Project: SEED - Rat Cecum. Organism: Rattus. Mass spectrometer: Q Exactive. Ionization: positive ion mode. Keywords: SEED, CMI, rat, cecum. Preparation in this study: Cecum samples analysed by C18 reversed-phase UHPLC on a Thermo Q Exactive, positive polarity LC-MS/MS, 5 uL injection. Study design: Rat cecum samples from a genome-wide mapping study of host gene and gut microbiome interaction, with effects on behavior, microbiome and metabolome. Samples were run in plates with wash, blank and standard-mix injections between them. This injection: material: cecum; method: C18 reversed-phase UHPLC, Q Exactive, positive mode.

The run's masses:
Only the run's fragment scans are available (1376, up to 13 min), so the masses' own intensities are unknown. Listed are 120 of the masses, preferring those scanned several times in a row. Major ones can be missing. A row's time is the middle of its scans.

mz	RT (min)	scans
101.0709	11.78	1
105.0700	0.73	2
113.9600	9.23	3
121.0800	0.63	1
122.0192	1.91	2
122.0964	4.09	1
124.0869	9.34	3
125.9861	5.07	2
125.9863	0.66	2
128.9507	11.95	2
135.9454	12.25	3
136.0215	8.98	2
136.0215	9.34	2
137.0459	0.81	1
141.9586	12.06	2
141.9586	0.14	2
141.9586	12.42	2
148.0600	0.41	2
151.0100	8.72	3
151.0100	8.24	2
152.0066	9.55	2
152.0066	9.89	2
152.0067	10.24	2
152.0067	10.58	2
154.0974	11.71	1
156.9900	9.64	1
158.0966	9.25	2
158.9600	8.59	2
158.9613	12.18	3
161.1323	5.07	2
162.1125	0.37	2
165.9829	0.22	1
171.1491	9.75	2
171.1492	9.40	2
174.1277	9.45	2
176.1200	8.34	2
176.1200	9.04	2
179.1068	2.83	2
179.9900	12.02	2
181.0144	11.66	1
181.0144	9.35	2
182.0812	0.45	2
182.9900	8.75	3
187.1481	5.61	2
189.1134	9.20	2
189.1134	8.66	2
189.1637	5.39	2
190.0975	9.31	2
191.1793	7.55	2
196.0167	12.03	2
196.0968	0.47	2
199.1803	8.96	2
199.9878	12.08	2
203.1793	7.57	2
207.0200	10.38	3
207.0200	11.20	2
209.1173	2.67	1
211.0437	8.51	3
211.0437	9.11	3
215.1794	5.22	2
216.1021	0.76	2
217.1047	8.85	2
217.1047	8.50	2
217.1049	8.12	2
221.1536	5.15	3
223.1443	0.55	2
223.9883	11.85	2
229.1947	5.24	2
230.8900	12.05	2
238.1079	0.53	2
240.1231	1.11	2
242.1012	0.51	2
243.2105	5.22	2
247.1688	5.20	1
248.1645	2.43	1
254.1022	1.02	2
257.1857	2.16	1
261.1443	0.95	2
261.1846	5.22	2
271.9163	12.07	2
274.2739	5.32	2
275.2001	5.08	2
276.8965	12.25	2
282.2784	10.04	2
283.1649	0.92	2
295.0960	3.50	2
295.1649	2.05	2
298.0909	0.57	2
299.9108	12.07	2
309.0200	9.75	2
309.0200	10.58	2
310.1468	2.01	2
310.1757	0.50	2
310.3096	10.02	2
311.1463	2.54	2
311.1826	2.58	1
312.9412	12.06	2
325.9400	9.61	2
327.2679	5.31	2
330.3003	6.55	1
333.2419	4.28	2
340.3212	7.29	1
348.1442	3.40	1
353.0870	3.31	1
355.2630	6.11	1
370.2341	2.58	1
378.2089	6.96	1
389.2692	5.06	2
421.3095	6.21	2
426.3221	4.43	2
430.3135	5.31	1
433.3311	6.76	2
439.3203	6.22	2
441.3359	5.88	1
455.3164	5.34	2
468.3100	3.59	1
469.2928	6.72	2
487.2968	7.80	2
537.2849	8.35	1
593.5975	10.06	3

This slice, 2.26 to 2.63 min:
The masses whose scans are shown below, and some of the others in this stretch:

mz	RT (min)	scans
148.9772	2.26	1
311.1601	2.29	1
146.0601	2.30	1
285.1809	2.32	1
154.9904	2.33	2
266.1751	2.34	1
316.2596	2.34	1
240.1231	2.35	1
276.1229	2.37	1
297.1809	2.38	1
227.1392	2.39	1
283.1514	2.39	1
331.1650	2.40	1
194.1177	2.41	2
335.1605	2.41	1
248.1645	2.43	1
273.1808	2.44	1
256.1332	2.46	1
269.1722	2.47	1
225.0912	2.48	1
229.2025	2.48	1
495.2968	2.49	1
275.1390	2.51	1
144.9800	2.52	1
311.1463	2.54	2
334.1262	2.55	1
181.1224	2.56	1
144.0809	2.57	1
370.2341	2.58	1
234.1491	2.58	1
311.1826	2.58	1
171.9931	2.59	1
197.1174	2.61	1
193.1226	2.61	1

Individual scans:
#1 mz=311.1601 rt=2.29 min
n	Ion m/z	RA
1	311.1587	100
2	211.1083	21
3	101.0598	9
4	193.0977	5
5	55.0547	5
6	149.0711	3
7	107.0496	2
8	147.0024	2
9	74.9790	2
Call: Ion C15H23N2O5+, likely [M+H]+ of C15H22N2O5; structure open. This scan alone may not settle the call. Estimated probability 0.76.
Peaks:
  55.0547: C4H7+
  101.0598: C5H9O2+
  107.0496: C7H7O+
  149.0711: C8H9N2O+
  193.0977: C10H13N2O2+
  211.1083: C10H15N2O3+
  311.1587: C15H23N2O5+ precursor

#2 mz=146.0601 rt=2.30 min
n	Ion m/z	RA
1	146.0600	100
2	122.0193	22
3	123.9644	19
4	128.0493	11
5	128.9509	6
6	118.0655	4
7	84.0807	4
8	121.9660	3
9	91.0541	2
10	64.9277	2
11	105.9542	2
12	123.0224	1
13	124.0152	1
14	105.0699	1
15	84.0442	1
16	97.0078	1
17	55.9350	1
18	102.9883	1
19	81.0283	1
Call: Ion formula C9H8NO+; adduct and structure open.

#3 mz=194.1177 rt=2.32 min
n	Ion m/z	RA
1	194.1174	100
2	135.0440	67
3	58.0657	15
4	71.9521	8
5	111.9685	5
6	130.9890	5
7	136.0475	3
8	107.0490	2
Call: [M]+ of C11H16NO2; a weak lead is (4-carboxyphenyl)methyl-trimethylazanium, C[N+](C)(C)Cc1ccc(C(=O)O)cc1 or something close to it. Estimated probability 0.51.
Peaks:
  58.0657: C3H8N+
  135.0440: C8H7O2+
  194.1174: C11H16NO2+ precursor
Ranked candidates for C11H16NO2 [M]+:
  (4-carboxyphenyl)methyl-trimethylazanium, C[N+](C)(C)Cc1ccc(C(=O)O)cc1 30%
  (3-carboxyphenyl)methyl-trimethylazanium, C[N+](C)(C)Cc1cccc(C(=O)O)c1 3%
  none of these 67%

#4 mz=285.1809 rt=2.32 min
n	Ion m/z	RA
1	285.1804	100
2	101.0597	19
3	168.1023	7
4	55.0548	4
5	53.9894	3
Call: Ion C14H25N2O4+, likely [M+H]+ of C14H24N2O4; structure open. This scan alone may not settle the call. Estimated probability 0.76.
Peaks:
  55.0548: C4H7+
  101.0597: C5H9O2+
  168.1023: C9H14NO2+
  285.1804: C14H25N2O4+ precursor

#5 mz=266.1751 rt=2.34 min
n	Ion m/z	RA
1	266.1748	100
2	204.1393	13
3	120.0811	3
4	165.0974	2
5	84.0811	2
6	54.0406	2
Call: Ion formula probably C15H24NO3+. This scan alone may not settle the call.

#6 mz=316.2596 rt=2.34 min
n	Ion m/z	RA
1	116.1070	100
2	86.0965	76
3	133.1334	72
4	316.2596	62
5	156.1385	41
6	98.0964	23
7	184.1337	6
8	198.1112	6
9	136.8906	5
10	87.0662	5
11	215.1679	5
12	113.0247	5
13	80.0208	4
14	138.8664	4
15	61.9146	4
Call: Formula candidates: C16H34N3O3+, score 0.69. The first would be C16H33N3O3 as [M+H]+. If C16H34N3O3+: fragment formulas: 184.1337 C10H18NO2+, 156.1385 C9H18NO+, 133.1334 C6H17N2O+, 116.1070 C6H14NO+, 98.0964 C6H12N+, 86.0965 C5H12N+.

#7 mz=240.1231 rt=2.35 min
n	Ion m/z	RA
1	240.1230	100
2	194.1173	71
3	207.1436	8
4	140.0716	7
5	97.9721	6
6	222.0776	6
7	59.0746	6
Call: Ion formula probably C12H18NO4+. Estimated probability 0.72.
Peaks:
  194.1173: C11H16NO2+
  240.1230: C12H18NO4+ precursor
Ranked candidates for C12H17NO4 [M+H]+:
  CCC(C(=O)O)N1C(=O)C2CCCCC2C1=O 9%
  CC(C)C(C(=O)O)N1C(=O)C2CCCC2C1=O 4%
  none of these 87%

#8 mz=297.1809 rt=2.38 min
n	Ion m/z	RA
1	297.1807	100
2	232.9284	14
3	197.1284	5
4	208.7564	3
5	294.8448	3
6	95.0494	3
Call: Likely inorganic or metal-containing ion. This scan alone may not settle the call. Estimated probability 0.78.

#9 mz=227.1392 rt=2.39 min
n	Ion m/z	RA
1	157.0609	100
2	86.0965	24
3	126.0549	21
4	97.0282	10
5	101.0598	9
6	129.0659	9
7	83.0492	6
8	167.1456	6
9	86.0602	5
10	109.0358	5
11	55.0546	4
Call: [M+H]+ of C11H18N2O3; best candidate, uncertain: pentobarbital, CCCC(C)C1(CC)C(=O)NC(=O)NC1=O. Estimated probability 0.61.
Peaks:
  83.0492: C5H7O+
  86.0602: C4H8NO+
  86.0965: C5H12N+
  97.0282: C5H5O2+
  101.0598: C5H9O2+
  126.0549: C6H8NO2+
  129.0659: C5H9N2O2+
  157.0609: C6H9N2O3+
Ranked candidates for C11H18N2O3 [M+H]+:
  pentobarbital, CCCC(C)C1(CC)C(=O)NC(=O)NC1=O 61%
  Amobarbital, CCC1(CCC(C)C)C(=O)N=C(O)NC1=O 14%
  5-ethyl-5-pentan-3-yl-1,3-diazinane-2,4,6-trione, CCC(CC)C1(CC)C(=O)NC(=O)NC1=O 8%
  none of these 17%

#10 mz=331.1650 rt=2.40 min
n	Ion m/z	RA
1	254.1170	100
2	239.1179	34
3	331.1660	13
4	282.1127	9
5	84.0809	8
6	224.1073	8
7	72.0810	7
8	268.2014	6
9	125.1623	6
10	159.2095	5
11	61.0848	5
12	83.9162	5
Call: Ion formula probably C18H23N2O4+. Estimated probability 0.62.
Peaks:
  72.0810: C4H10N+
  84.0809: C5H10N+
  224.1073: C15H14NO+
  239.1179: C15H15N2O+
  254.1170: C16H16NO2+
  282.1127: C17H16NO3+
  331.1660: C18H23N2O4+ precursor

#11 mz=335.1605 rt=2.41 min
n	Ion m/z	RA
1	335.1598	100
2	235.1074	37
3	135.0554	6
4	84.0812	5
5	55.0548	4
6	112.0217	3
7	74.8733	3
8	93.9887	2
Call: Ion formula probably C17H23N2O5+. This scan alone may not settle the call. Estimated probability 0.73.
Peaks:
  55.0548: C4H7+
  84.0812: C5H10N+
  135.0554: C7H7N2O+
  235.1074: C12H15N2O3+
  335.1598: C17H23N2O5+ precursor
Ranked candidates for C17H22N2O5 [M+H]+:
  tert-butyl 2-(4-nitrobenzoyl)piperidine-1-carboxylate, CC(C)(C)OC(=O)N1CCCCC1C(=O)c1ccc([N+](=O)[O-])cc1 15%
  none of these 85%

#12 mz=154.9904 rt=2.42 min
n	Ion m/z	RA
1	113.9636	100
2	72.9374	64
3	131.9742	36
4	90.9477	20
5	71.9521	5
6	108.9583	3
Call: Likely inorganic or metal-containing ion. Estimated probability 0.80.

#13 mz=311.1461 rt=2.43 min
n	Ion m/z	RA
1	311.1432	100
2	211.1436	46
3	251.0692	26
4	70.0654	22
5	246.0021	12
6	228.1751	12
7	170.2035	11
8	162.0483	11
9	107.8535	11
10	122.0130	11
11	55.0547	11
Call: Fragments with one fitting formula: 70.0654 C4H8N+, 55.0547 C4H7+.

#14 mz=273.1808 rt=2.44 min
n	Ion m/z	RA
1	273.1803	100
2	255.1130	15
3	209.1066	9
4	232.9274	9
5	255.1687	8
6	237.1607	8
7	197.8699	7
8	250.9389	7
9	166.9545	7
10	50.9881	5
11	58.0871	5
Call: Ion formula probably C13H25N2O4+. This scan alone may not settle the call.

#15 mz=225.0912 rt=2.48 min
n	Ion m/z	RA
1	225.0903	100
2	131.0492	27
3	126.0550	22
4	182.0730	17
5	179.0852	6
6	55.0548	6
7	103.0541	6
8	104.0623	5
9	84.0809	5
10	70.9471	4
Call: Mass differences fit CH2O2 to 179.0852. Fragments with one fitting formula: 103.0541 C8H7+, 84.0809 C5H10N+.

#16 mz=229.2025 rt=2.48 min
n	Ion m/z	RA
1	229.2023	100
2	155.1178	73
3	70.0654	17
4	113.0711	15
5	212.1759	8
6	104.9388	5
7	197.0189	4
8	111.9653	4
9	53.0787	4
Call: Ion C11H25N4O+, likely [M+H]+ of C11H24N4O; structure open. Estimated probability 0.90.
Peaks:
  70.0654: C4H8N+
  113.0711: C5H9N2O+
  155.1178: C8H15N2O+
  212.1759: C11H22N3O+
  229.2023: C11H25N4O+ precursor
Ranked candidates for C11H24N4O [M+H]+:
  NCCCNCCCCN1CCCNC1=O (in silico) 15%
  N-(3-aminopropyl)-N'-(3-isocyanatopropyl)butane-1,4-diamine, NCCCNCCCCNCCCN=C=O 3%
  none of these 82%

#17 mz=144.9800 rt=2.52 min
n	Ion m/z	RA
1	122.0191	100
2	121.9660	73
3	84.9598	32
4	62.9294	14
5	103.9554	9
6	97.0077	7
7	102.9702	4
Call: Likely inorganic or metal-containing ion. Estimated probability 0.80.

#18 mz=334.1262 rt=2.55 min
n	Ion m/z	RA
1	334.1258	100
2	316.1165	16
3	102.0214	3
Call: Ion formula probably C15H21NNaO6+. This scan alone may not settle the call. Estimated probability 0.80.
Peaks:
  316.1165: C15H19NNaO5+
  334.1258: C15H21NNaO6+ precursor

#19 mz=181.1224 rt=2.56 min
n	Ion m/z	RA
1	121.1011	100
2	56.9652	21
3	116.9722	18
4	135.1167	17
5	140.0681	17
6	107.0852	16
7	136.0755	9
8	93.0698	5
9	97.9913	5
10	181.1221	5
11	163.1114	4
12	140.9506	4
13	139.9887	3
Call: Ion C11H17O2+, likely [M+H]+ of C11H16O2; structure open. Estimated probability 0.82.
Peaks:
  93.0698: C7H9+
  107.0852: C8H11+
  121.1011: C9H13+
  135.1167: C10H15+
  163.1114: C11H15O+
  181.1221: C11H17O2+ precursor
Ranked candidates for C11H16O2 [M+H]+:
  Dihydroactinidiolide, CC1(C)CCCC2(C)OC(=O)C=C12 30%
  5,6,7a-trimethyl-3,3a,4,7-tetrahydro-1-benzofuran-2-one, CC1=C(C)CC2(C)OC(=O)CC2C1 8%
  O=C1CC2CCCC3CCCC32O1 5%
  6,6,8-trimethyl-2-oxabicyclo[3.3.1]non-7-en-3-one, CC1=CC(C)(C)C2CC(=O)OC1C2 4%
  7-oxatricyclo[4.3.3.01,6]dodecan-8-one, O=C1CC23CCCCC2(CCC3)O1 3%
  none of these 50%

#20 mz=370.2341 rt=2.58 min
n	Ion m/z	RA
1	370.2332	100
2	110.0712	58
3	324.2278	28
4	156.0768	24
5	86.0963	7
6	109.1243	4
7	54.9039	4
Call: Ion formula probably C18H32N3O5+. Estimated probability 0.84.
Peaks:
  86.0963: C5H12N+
  110.0712: C5H8N3+
  156.0768: C6H10N3O2+
  324.2278: C17H30N3O3+
  370.2332: C18H32N3O5+ precursor

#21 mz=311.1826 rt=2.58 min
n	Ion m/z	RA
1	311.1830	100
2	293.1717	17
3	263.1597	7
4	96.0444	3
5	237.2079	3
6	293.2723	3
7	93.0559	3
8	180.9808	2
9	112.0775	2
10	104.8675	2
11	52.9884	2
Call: Ion formula C15H28NaO5+; adduct and structure open. This scan alone may not settle the call.

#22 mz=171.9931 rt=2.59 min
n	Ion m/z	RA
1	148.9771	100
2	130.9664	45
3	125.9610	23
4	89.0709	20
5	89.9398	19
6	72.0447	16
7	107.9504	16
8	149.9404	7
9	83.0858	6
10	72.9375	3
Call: Likely inorganic or metal-containing ion. Estimated probability 0.80.

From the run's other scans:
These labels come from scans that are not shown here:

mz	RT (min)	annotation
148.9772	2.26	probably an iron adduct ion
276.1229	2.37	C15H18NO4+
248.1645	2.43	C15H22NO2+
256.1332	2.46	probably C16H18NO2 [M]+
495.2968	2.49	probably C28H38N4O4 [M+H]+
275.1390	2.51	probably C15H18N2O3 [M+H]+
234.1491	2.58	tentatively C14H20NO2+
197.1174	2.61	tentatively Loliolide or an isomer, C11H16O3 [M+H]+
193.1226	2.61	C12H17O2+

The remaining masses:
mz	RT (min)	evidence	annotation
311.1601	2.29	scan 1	probably C15H22N2O5 [M+H]+
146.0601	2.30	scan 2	probably C9H8NO+
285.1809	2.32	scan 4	probably C14H24N2O4 [M+H]+
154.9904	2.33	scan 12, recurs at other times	probably an inorganic or metal-containing ion (perhaps background, or a peak's tail)
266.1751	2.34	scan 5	tentatively C15H24NO3+
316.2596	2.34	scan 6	unknown
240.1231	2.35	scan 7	tentatively C12H18NO4+
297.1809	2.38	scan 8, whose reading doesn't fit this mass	unknown
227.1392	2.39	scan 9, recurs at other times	tentatively pentobarbital, C11H18N2O3 [M+H]+ (perhaps background, or a peak's tail)
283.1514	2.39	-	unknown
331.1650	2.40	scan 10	tentatively C18H23N2O4+
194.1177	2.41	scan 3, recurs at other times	tentatively (4-carboxyphenyl)methyl-trimethylazanium or an isomer, C11H16NO2 [M]+, usually a lab contaminant (perhaps background, or a peak's tail)
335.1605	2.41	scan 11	tentatively C17H23N2O5+
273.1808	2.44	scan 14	tentatively C13H25N2O4+
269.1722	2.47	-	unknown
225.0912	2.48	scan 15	unknown
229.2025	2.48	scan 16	probably C11H24N4O [M+H]+
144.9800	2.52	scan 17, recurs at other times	probably an inorganic or metal-containing ion (perhaps background, or a peak's tail)
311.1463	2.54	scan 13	unknown
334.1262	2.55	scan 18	tentatively C15H21NNaO6+
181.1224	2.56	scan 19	probably C11H16O2 [M+H]+
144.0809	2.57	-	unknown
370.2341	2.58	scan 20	tentatively C18H32N3O5+
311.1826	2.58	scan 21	probably C15H28NaO5+
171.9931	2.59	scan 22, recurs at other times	probably an inorganic or metal-containing ion (perhaps background, or a peak's tail)